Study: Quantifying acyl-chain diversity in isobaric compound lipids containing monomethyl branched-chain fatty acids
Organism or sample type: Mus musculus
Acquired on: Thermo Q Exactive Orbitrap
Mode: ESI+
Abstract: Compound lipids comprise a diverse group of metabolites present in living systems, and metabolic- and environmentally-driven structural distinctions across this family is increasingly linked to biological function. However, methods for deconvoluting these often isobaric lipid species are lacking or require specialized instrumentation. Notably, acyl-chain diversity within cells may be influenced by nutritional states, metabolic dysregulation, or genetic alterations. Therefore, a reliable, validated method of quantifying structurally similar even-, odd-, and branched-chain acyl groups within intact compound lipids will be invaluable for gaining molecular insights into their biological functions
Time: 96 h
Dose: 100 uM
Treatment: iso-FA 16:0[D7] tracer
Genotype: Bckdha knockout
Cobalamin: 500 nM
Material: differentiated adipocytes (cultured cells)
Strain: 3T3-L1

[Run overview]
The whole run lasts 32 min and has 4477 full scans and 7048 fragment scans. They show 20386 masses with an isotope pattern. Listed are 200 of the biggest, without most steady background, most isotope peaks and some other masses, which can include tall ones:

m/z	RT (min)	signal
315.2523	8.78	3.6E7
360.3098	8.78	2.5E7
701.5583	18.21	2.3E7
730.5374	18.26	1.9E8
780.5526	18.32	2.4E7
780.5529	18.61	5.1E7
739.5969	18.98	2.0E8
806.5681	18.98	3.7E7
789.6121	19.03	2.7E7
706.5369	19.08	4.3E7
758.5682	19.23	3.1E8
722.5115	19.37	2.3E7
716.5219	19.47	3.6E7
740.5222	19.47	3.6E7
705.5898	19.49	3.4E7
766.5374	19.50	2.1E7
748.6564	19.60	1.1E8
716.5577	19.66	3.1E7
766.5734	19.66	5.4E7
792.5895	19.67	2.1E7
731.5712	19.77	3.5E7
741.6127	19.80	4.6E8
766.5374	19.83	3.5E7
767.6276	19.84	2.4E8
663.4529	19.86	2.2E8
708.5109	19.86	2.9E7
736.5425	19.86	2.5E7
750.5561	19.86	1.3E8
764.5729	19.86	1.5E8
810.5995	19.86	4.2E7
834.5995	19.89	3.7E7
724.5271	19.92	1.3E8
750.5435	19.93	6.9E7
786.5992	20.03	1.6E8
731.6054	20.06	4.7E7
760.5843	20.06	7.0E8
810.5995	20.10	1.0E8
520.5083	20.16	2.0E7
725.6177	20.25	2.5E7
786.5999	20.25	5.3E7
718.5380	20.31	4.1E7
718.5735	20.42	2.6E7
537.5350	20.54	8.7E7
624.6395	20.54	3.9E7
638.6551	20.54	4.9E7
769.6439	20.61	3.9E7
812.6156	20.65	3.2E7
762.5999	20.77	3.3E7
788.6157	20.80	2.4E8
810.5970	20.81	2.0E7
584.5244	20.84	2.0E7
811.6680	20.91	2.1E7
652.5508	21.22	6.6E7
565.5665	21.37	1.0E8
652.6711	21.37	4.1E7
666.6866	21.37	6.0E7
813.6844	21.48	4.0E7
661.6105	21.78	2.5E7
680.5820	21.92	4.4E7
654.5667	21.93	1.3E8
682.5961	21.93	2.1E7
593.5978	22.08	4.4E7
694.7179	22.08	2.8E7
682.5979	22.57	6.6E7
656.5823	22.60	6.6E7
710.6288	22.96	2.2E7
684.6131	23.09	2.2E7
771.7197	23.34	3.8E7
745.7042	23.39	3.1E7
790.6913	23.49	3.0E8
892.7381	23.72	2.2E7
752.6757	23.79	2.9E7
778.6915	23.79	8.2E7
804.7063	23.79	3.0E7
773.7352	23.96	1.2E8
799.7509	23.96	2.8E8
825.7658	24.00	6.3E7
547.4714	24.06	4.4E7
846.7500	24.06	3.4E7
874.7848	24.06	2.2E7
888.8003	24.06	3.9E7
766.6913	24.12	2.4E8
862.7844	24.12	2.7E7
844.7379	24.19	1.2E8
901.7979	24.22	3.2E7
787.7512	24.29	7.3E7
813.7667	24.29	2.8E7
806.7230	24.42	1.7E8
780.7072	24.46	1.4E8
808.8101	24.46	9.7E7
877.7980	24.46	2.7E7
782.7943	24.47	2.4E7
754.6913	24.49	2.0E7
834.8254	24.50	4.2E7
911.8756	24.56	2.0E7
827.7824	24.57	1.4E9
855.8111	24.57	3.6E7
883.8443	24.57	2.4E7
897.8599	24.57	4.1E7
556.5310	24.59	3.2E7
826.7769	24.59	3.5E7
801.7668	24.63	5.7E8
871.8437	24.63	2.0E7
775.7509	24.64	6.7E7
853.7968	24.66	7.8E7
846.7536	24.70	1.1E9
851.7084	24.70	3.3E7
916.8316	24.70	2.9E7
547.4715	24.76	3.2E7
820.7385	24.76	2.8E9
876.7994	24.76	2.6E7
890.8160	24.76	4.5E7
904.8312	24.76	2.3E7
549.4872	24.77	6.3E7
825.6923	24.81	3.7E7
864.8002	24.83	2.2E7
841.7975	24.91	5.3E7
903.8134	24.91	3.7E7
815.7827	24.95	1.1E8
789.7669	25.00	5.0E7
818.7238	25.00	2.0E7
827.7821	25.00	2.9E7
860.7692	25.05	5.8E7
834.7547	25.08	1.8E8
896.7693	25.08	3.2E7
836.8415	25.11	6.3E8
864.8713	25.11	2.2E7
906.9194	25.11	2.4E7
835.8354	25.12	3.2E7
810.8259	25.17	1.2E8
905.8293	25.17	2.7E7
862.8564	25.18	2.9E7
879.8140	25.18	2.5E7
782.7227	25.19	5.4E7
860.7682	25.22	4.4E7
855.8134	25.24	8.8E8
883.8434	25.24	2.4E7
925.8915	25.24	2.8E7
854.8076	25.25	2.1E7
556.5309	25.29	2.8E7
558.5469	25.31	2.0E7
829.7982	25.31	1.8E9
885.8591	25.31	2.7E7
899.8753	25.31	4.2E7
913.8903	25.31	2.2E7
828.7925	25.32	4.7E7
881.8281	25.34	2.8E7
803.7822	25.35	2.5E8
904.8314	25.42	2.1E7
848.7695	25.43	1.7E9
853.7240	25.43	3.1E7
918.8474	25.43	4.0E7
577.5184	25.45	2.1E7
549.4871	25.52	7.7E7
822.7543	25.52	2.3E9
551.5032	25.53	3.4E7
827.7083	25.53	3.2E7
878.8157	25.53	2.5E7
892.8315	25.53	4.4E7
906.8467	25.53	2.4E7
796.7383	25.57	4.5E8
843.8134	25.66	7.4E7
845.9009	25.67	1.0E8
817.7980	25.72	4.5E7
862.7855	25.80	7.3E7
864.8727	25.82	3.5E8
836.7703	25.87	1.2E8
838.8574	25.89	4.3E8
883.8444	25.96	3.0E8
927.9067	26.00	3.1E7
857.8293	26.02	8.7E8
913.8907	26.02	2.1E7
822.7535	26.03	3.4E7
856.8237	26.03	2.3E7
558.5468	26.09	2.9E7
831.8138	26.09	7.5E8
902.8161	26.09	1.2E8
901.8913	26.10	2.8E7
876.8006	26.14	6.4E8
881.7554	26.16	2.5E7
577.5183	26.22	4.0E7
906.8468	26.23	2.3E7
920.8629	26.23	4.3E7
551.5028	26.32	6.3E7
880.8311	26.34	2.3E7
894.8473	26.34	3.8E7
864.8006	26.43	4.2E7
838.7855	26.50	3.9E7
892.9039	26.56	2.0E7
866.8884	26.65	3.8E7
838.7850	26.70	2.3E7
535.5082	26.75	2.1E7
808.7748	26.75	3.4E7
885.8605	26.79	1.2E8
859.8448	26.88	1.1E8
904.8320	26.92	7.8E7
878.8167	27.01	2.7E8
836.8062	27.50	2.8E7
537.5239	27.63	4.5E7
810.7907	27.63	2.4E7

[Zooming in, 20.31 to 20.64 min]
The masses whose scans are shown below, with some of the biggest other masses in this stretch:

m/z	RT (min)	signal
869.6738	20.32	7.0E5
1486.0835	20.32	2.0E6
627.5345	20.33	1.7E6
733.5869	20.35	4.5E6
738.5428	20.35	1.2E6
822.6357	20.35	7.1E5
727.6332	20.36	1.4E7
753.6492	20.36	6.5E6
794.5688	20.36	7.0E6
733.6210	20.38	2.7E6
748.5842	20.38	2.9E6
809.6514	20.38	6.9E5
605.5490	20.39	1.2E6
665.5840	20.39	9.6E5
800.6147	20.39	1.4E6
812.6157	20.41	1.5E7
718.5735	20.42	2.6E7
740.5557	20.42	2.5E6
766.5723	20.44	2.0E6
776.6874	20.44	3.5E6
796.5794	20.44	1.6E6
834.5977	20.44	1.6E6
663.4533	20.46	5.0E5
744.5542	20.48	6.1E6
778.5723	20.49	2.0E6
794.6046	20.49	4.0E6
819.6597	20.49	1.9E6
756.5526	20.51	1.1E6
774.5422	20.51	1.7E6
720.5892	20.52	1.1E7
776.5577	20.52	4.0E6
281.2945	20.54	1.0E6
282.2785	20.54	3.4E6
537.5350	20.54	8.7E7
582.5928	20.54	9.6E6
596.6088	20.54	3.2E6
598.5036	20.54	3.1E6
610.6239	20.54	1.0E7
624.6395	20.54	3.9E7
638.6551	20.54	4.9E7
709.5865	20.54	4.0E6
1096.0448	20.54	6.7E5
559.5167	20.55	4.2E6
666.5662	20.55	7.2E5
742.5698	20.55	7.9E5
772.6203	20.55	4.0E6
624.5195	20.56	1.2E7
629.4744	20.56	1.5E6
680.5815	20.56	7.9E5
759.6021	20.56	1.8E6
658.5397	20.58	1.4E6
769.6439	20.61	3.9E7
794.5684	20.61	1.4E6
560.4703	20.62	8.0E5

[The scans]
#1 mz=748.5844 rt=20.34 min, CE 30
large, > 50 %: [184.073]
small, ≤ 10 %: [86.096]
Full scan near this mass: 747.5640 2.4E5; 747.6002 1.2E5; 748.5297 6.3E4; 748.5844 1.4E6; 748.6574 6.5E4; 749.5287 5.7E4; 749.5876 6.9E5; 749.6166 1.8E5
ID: phosphatidylcholine; PC 33:0; C41H82NO8P; [M+H]+.
Fragment ions:
86.096 = C5H12N+
184.073 = C5H15NO4P+

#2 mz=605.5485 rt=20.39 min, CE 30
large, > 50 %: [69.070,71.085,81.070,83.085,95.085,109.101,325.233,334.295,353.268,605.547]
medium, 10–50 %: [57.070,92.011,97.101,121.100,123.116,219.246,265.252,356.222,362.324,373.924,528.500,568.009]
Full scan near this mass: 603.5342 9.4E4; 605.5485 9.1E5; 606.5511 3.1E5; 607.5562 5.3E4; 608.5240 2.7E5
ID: Best ion formula, uncertain: C39H73O4+. This scan alone may not settle the call.
Fragment ions:
57.070 = C4H9+
69.070 = C5H9+
71.085 = C5H11+
81.070 = C6H9+
83.085 = C6H11+
95.085 = C7H11+
97.101 = C7H13+
109.101 = C8H13+
121.100 = C9H13+
123.116 = C9H15+
265.252 = C18H33O+
353.268 = C21H37O4+
605.547 = C39H73O4+ precursor

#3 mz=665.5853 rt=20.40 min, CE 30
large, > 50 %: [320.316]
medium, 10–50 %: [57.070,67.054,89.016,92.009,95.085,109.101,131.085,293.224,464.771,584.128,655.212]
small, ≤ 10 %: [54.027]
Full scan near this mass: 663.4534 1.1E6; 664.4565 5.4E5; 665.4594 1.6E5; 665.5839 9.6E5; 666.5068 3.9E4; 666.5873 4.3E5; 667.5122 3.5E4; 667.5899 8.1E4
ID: Best ion formula, uncertain: C45H77O3+. Some main peaks are unassigned, so the spectrum may be mixed.

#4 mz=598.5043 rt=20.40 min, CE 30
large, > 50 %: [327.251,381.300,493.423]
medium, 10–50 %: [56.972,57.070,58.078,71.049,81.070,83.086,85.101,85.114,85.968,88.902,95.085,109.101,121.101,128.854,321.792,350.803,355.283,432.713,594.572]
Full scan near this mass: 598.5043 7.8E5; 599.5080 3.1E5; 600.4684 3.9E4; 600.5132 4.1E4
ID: Likely formula C35H64O6 ([M+NH4]+, ion C35H68NO6+). Likely class: Glycerolipids.
Fragment ions:
57.070 = C4H9+
71.049 = C4H7O+
81.070 = C6H9+
83.086 = C6H11+
85.101 = C6H13+
95.085 = C7H11+
109.101 = C8H13+
121.101 = C9H13+
327.251 = C19H35O4+
355.283 = C21H39O4+
381.300 = C23H41O4+
493.423 = C31H57O4+

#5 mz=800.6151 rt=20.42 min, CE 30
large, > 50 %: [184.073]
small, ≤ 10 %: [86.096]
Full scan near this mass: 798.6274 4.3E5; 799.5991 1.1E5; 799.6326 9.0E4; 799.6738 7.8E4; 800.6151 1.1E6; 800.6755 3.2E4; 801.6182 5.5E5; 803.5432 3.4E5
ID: The ion is C45H87NO8P+. Likely class: Glycerophospholipids.
Fragment ions:
86.096 = C5H12N+
184.073 = C5H15NO4P+

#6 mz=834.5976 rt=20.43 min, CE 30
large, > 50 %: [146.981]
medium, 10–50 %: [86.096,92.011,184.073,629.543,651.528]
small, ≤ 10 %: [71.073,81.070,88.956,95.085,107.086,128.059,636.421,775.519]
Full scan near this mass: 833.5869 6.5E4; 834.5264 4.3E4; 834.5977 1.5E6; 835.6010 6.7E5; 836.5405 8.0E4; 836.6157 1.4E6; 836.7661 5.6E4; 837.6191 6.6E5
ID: Likely formula C46H86NO8P ([M+Na]+, ion C46H86NNaO8P+). Likely class: Glycerophospholipids.
Fragment ions:
81.070 = C6H9+
86.096 = C5H12N+
92.011 = C3H3NNaO+
95.085 = C7H11+
107.086 = C8H11+
146.981 = C2H5NaO4P+

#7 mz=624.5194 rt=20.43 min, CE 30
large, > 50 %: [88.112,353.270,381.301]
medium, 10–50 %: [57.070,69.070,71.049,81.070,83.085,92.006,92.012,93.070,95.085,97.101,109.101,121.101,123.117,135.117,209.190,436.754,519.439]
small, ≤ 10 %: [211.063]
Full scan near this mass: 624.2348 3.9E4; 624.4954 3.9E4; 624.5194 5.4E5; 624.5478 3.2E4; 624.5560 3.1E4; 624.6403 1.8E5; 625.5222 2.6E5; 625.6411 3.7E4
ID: The ion is C37H70NO6+. Likely class: Glycerolipids.
Fragment ions:
57.070 = C4H9+
69.070 = C5H9+
71.049 = C4H7O+
81.070 = C6H9+
83.085 = C6H11+
93.070 = C7H9+
95.085 = C7H11+
97.101 = C7H13+
109.101 = C8H13+
121.101 = C9H13+
123.117 = C9H15+
135.117 = C10H15+
209.190 = C14H25O+
519.439 = C33H59O4+

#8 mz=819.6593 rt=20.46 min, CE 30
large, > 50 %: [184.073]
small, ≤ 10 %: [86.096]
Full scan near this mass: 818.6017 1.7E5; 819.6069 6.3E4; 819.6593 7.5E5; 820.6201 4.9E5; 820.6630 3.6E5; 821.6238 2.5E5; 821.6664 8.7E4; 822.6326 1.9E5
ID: Best ion formula, uncertain: C45H92N2O8P+. This scan alone may not settle the call.
Fragment ions:
86.096 = C5H12N+
184.073 = C5H15NO4P+

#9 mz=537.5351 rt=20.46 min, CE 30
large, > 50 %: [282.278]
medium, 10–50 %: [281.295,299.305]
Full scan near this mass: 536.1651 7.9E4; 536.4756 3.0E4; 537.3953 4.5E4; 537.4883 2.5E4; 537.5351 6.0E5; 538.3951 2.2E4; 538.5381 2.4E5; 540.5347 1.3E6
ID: Tentatively N-[2-(hexadecanoylamino)ethyl]hexadecanamide, CCCCCCCCCCCCCCCC(=O)NCCNC(=O)CCCCCCCCCCCCCCC or a related isomer (C34H68N2O2, [M+H]+). Likely class: Fatty Acyls.
Fragment ions:
281.295 = C18H37N2+
282.278 = C18H36NO+
299.305 = C18H39N2O+

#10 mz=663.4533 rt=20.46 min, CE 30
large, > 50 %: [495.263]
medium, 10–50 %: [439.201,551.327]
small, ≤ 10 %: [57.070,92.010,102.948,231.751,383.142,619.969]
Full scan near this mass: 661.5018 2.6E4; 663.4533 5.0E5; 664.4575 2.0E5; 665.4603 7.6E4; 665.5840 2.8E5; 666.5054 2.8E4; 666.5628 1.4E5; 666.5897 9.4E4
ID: Likely Tris(2,4-di-tert-butylphenyl)phosphate, CC(C)(C)c1ccc(OP(=O)(Oc2ccc(C(C)(C)C)cc2C(C)(C)C)Oc2ccc(C(C)(C)C)cc2C(C)(C)C)c(C(C)(C)C)c1 (C42H63O4P, [M+H]+).

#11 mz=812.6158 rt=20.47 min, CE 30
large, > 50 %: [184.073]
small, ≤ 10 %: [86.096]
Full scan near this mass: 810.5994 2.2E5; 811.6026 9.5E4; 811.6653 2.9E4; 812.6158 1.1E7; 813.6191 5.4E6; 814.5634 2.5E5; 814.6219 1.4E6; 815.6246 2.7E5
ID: Comes out with scan 6, and the two masses fit one molecule, C46H86NO8P, as [M+Na]+ there and [M+H]+ here. Lipid PC 38:3 (C46H86NO8P, [M+H]+); chains and positions are not fixed.
Fragment ions:
86.096 = C5H12N+
184.073 = C5H15NO4P+

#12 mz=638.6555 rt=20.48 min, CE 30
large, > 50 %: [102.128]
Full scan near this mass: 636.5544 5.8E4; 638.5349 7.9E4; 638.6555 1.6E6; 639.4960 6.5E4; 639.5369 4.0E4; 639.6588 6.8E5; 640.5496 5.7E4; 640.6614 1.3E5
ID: Low-mass fragments fit 102.128 C6H16N+. Candidate ion formulas, none certain: C40H84N3O2+ 0.45. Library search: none.

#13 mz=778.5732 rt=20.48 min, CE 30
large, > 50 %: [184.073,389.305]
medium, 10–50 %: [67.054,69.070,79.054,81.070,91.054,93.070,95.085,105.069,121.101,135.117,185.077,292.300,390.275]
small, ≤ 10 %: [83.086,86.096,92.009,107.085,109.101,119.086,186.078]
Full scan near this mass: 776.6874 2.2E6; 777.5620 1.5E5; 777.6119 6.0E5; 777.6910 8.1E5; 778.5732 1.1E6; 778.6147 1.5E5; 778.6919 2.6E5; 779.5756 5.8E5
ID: Best ion formula, uncertain: C45H81NO7P+. Likely class: Glycerophospholipids.
Fragment ions:
67.054 = C5H7+
69.070 = C5H9+
79.054 = C6H7+
81.070 = C6H9+
83.086 = C6H11+
86.096 = C5H12N+
91.054 = C7H7+
93.070 = C7H9+
95.085 = C7H11+
105.069 = C8H9+
107.085 = C8H11+
109.101 = C8H13+
119.086 = C9H11+
121.101 = C9H13+
135.117 = C10H15+
184.073 = C5H15NO4P+
292.300 = C20H38N+
389.305 = C25H41O3+
390.275 = C20H41NO4P+

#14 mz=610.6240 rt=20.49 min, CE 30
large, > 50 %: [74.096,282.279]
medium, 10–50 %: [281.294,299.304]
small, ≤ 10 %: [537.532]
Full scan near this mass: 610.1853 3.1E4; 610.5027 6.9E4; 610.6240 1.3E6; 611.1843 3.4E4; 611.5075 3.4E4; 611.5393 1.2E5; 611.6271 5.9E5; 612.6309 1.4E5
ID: Candidate ion formulas, none certain: C38H80N3O2+ 0.89. If right, neutral C38H79N3O2, [M+H]+. Assuming C38H80N3O2+: fragment formulas: 537.532 C34H69N2O2+, 299.304 C18H39N2O+, 282.279 C18H36NO+, 281.294 C18H37N2+, 74.096 C4H12N+. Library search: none.

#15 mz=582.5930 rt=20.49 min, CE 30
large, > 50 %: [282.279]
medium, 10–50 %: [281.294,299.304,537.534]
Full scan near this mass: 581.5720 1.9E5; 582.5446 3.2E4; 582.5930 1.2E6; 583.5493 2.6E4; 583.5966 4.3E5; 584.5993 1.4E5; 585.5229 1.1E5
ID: Tentatively N-[2-(hexadecanoylamino)ethyl]octadecanamide, CCCCCCCCCCCCCCCCCC(=O)NCCNC(=O)CCCCCCCCCCCCCCC or a related isomer (C36H72N2O2, [M+NH4]+).
Fragment ions:
281.294 = C18H37N2+
282.279 = C18H36NO+
299.304 = C18H39N2O+
537.534 = C34H69N2O2+ loss of C2H7N

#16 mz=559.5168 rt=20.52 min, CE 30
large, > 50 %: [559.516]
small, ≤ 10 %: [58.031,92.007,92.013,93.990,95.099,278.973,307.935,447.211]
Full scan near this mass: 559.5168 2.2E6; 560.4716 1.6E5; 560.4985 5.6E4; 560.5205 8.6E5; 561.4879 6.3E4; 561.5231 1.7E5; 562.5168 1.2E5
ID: Appears at about the same time as scan 9, and the two masses fit one molecule, C34H68N2O2, as [M+H]+ there and [M+Na]+ here. The ion is then C34H68N2NaO2+.

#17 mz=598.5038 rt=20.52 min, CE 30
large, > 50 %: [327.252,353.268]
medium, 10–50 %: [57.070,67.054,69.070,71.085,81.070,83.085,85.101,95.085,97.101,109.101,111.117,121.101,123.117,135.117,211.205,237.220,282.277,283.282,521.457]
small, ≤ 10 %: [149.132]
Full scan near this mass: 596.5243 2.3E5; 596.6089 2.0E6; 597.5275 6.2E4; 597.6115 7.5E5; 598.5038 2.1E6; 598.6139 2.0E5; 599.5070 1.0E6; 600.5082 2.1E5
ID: Best ion formula, uncertain: C35H68NO6+.
Fragment ions:
57.070 = C4H9+
67.054 = C5H7+
69.070 = C5H9+
71.085 = C5H11+
81.070 = C6H9+
83.085 = C6H11+
85.101 = C6H13+
95.085 = C7H11+
97.101 = C7H13+
109.101 = C8H13+
111.117 = C8H15+
121.101 = C9H13+
123.117 = C9H15+
135.117 = C10H15+
149.132 = C11H17+
211.205 = C14H27O+
237.220 = C16H29O+
327.252 = C19H35O4+
353.268 = C21H37O4+
521.457 = C33H61O4+ loss of C2H7NO2

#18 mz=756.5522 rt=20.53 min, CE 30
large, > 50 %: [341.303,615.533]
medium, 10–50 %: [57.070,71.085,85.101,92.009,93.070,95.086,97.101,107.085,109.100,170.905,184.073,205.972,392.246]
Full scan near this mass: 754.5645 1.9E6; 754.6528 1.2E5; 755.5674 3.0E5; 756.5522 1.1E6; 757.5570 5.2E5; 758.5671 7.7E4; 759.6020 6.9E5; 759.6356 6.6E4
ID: The ion is C42H79NO8P+. Likely class: Glycerophospholipids. This scan alone may not settle the call.
Fragment ions:
57.070 = C4H9+
71.085 = C5H11+
85.101 = C6H13+
93.070 = C7H9+
95.086 = C7H11+
97.101 = C7H13+
107.085 = C8H11+
109.100 = C8H13+
184.073 = C5H15NO4P+
341.303 = C21H41O3+
392.246 = C23H37O3P+•
615.533 = C40H71O4+

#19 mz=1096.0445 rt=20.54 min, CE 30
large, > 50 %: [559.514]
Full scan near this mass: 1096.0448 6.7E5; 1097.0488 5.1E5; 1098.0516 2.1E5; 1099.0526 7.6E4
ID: Comes out with scan 9, and together they fit one molecule, C34H68N2O2, as [M+H]+ there and [2M+Na]+ here. So this ion is probably C68H136N4NaO4+.

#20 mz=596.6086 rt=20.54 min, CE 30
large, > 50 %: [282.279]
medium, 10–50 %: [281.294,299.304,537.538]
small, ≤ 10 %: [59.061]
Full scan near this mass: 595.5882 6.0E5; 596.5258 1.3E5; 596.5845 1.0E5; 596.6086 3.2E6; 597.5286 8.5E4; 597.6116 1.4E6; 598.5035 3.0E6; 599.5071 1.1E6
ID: Low-mass fragments fit 59.061 C2H7N2+. Candidate ion formulas, none certain: C37H78N3O2+ 0.45. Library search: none.

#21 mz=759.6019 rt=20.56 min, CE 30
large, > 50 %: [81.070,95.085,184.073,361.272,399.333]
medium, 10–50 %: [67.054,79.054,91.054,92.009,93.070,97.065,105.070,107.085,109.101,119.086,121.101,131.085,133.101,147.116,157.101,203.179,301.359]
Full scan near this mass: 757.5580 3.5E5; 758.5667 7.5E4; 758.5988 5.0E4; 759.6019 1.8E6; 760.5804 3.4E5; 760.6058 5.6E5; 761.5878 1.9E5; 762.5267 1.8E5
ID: Best ion formula, uncertain: C42H84N2O7P+. Another ion of the same compound would help confirm this.
Fragment ions:
67.054 = C5H7+
79.054 = C6H7+
81.070 = C6H9+
91.054 = C7H7+
93.070 = C7H9+
95.085 = C7H11+
97.065 = C6H9O+
105.070 = C8H9+
107.085 = C8H11+
109.101 = C8H13+
119.086 = C9H11+
121.101 = C9H13+
131.085 = C10H11+
133.101 = C10H13+
147.116 = C11H15+
157.101 = C12H13+
184.073 = C5H15NO4P+
203.179 = C15H23+
361.272 = C23H37O3+

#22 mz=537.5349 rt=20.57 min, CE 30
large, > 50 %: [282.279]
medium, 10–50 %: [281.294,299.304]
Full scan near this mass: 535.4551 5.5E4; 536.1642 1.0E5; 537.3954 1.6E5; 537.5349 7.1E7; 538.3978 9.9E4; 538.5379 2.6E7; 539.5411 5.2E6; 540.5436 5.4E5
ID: Tentatively N-[2-(hexadecanoylamino)ethyl]hexadecanamide, CCCCCCCCCCCCCCCC(=O)NCCNC(=O)CCCCCCCCCCCCCCC or a related isomer (C34H68N2O2, [M+H]+). Likely class: Fatty Acyls.
Fragment ions:
281.294 = C18H37N2+
282.279 = C18H36NO+
299.304 = C18H39N2O+

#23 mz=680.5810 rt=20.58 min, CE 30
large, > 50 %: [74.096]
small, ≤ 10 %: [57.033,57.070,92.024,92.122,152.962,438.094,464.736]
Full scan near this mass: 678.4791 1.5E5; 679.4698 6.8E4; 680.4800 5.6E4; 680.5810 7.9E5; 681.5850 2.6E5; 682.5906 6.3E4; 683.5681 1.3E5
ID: Candidate ion formulas, none certain: C41H78NO6+ 0.75. Assuming C41H78NO6+: peaks explained: 57.070 C4H9+, 57.033 C3H5O+. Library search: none.

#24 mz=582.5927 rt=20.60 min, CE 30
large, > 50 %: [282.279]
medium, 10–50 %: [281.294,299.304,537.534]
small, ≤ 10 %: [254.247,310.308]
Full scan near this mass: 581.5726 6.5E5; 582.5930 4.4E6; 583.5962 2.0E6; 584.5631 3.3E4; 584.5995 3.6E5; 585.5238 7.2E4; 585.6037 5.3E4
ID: Tentatively N-[2-(hexadecanoylamino)ethyl]octadecanamide, CCCCCCCCCCCCCCCCCC(=O)NCCNC(=O)CCCCCCCCCCCCCCC or a related isomer (C36H72N2O2, [M+NH4]+).
Fragment ions:
254.247 = C16H32NO+
281.294 = C18H37N2+
282.279 = C18H36NO+
299.304 = C18H39N2O+
310.308 = C20H40NO+
537.534 = C34H69N2O2+ loss of C2H7N

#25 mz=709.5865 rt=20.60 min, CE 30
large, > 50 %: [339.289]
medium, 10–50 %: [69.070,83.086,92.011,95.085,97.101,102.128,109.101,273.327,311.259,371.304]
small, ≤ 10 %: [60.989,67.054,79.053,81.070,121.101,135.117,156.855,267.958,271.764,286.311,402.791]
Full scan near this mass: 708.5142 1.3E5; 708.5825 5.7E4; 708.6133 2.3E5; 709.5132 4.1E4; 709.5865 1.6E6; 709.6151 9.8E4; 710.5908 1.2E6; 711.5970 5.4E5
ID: Candidate ion formulas, none certain: C45H77N2O4+ 0.56. Assuming C45H77N2O4+: assigned product ions: 371.304 C24H39N2O+, 339.289 C21H39O3+, 311.259 C19H35O3+, 135.117 C10H15+, 121.101 C9H13+, 109.101 C8H13+, 102.128 C6H16N+, 97.101 C7H13+, 95.085 C7H11+, 83.086 C6H11+, 81.070 C6H9+, 79.053 C6H7+, 69.070 C5H9+, 67.054 C5H7+. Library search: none.

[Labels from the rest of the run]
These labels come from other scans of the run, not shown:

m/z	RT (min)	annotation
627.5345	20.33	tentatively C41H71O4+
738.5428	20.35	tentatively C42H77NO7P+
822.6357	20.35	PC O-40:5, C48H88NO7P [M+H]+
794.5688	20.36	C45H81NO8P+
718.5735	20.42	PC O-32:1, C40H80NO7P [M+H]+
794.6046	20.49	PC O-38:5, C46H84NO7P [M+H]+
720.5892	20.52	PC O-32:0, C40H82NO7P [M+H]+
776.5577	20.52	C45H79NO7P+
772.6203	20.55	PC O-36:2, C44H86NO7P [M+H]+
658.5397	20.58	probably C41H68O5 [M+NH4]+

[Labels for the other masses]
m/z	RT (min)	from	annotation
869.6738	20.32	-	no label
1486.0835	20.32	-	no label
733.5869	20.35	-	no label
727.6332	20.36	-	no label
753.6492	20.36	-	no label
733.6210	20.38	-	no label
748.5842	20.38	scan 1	PC 33:0, C41H82NO8P [M+H]+
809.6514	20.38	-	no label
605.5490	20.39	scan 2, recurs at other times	tentatively C39H73O4+ (perhaps background, or a peak's tail)
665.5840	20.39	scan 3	tentatively C45H77O3+ (the spectrum may be mixed)
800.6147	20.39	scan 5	C45H87NO8P+
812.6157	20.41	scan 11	PC 38:3, C46H86NO8P [M+H]+
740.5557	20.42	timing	probably [M+Na]+ of the molecule that gives 718.5735 (PC O-32:1)
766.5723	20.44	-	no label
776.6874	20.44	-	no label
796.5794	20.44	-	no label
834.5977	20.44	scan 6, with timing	probably [M+Na]+ of the molecule that gives 812.6157 (PC 38:3)
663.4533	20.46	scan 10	likely Tris(2,4-di-tert-butylphenyl)phosphate, C42H63O4P [M+H]+, usually a lab contaminant
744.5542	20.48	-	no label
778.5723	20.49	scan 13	tentatively C45H81NO7P+
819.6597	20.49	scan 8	tentatively C45H92N2O8P+
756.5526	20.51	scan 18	probably C42H79NO8P+
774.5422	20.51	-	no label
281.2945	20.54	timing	probably an in-source fragment of the molecule that gives 537.5350 (tentatively N-[2-(hexadecanoylamino)ethyl]hexadecanamide or an isomer), usually a lab contaminant
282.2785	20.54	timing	probably an in-source fragment of the molecule that gives 537.5350 (tentatively N-[2-(hexadecanoylamino)ethyl]hexadecanamide or an isomer), usually a lab contaminant
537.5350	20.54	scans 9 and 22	tentatively N-[2-(hexadecanoylamino)ethyl]hexadecanamide or an isomer, C34H68N2O2 [M+H]+, usually a lab contaminant
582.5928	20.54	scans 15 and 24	tentatively N-[2-(hexadecanoylamino)ethyl]octadecanamide or an isomer, C36H72N2O2 [M+NH4]+, usually a lab contaminant
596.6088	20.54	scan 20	no label
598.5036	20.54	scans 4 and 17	probably C35H64O6 [M+NH4]+
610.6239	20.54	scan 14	no label
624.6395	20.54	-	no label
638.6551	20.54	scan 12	no label
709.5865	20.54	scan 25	no label
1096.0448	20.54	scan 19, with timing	probably [2M+Na]+ of the molecule that gives 537.5350 (tentatively N-[2-(hexadecanoylamino)ethyl]hexadecanamide or an isomer), usually a lab contaminant
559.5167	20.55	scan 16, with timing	probably [M+Na]+ of the molecule that gives 537.5350 (tentatively N-[2-(hexadecanoylamino)ethyl]hexadecanamide or an isomer), usually a lab contaminant
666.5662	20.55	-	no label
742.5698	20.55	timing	probably [M+Na]+ of the molecule that gives 720.5892 (PC O-32:0)
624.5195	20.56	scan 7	C37H70NO6+
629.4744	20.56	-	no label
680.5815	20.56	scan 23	no label
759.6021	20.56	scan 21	tentatively C42H84N2O7P+
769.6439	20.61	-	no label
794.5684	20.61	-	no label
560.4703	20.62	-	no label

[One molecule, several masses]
- At 20.41 min, 2 masses probably come from one molecule, PC 38:3 (C46H86NO8P): 812.6157 [M+H]+ and 834.5977 [M+Na]+.
- At 20.42 min, 2 masses probably come from one molecule, PC O-32:1 (C40H80NO7P): 718.5735 [M+H]+ and 740.5557 [M+Na]+.
- At 20.52 min, 2 masses probably come from one molecule, PC O-32:0 (C40H82NO7P): 720.5892 [M+H]+ and 742.5698 [M+Na]+.
- At 20.54 min, 5 masses probably come from one molecule, tentatively N-[2-(hexadecanoylamino)ethyl]hexadecanamide or an isomer (C34H68N2O2), usually a lab contaminant: 537.5350 [M+H]+, 559.5167 [M+Na]+, 1096.0448 [2M+Na]+, 281.2945 fragment and 282.2785 fragment.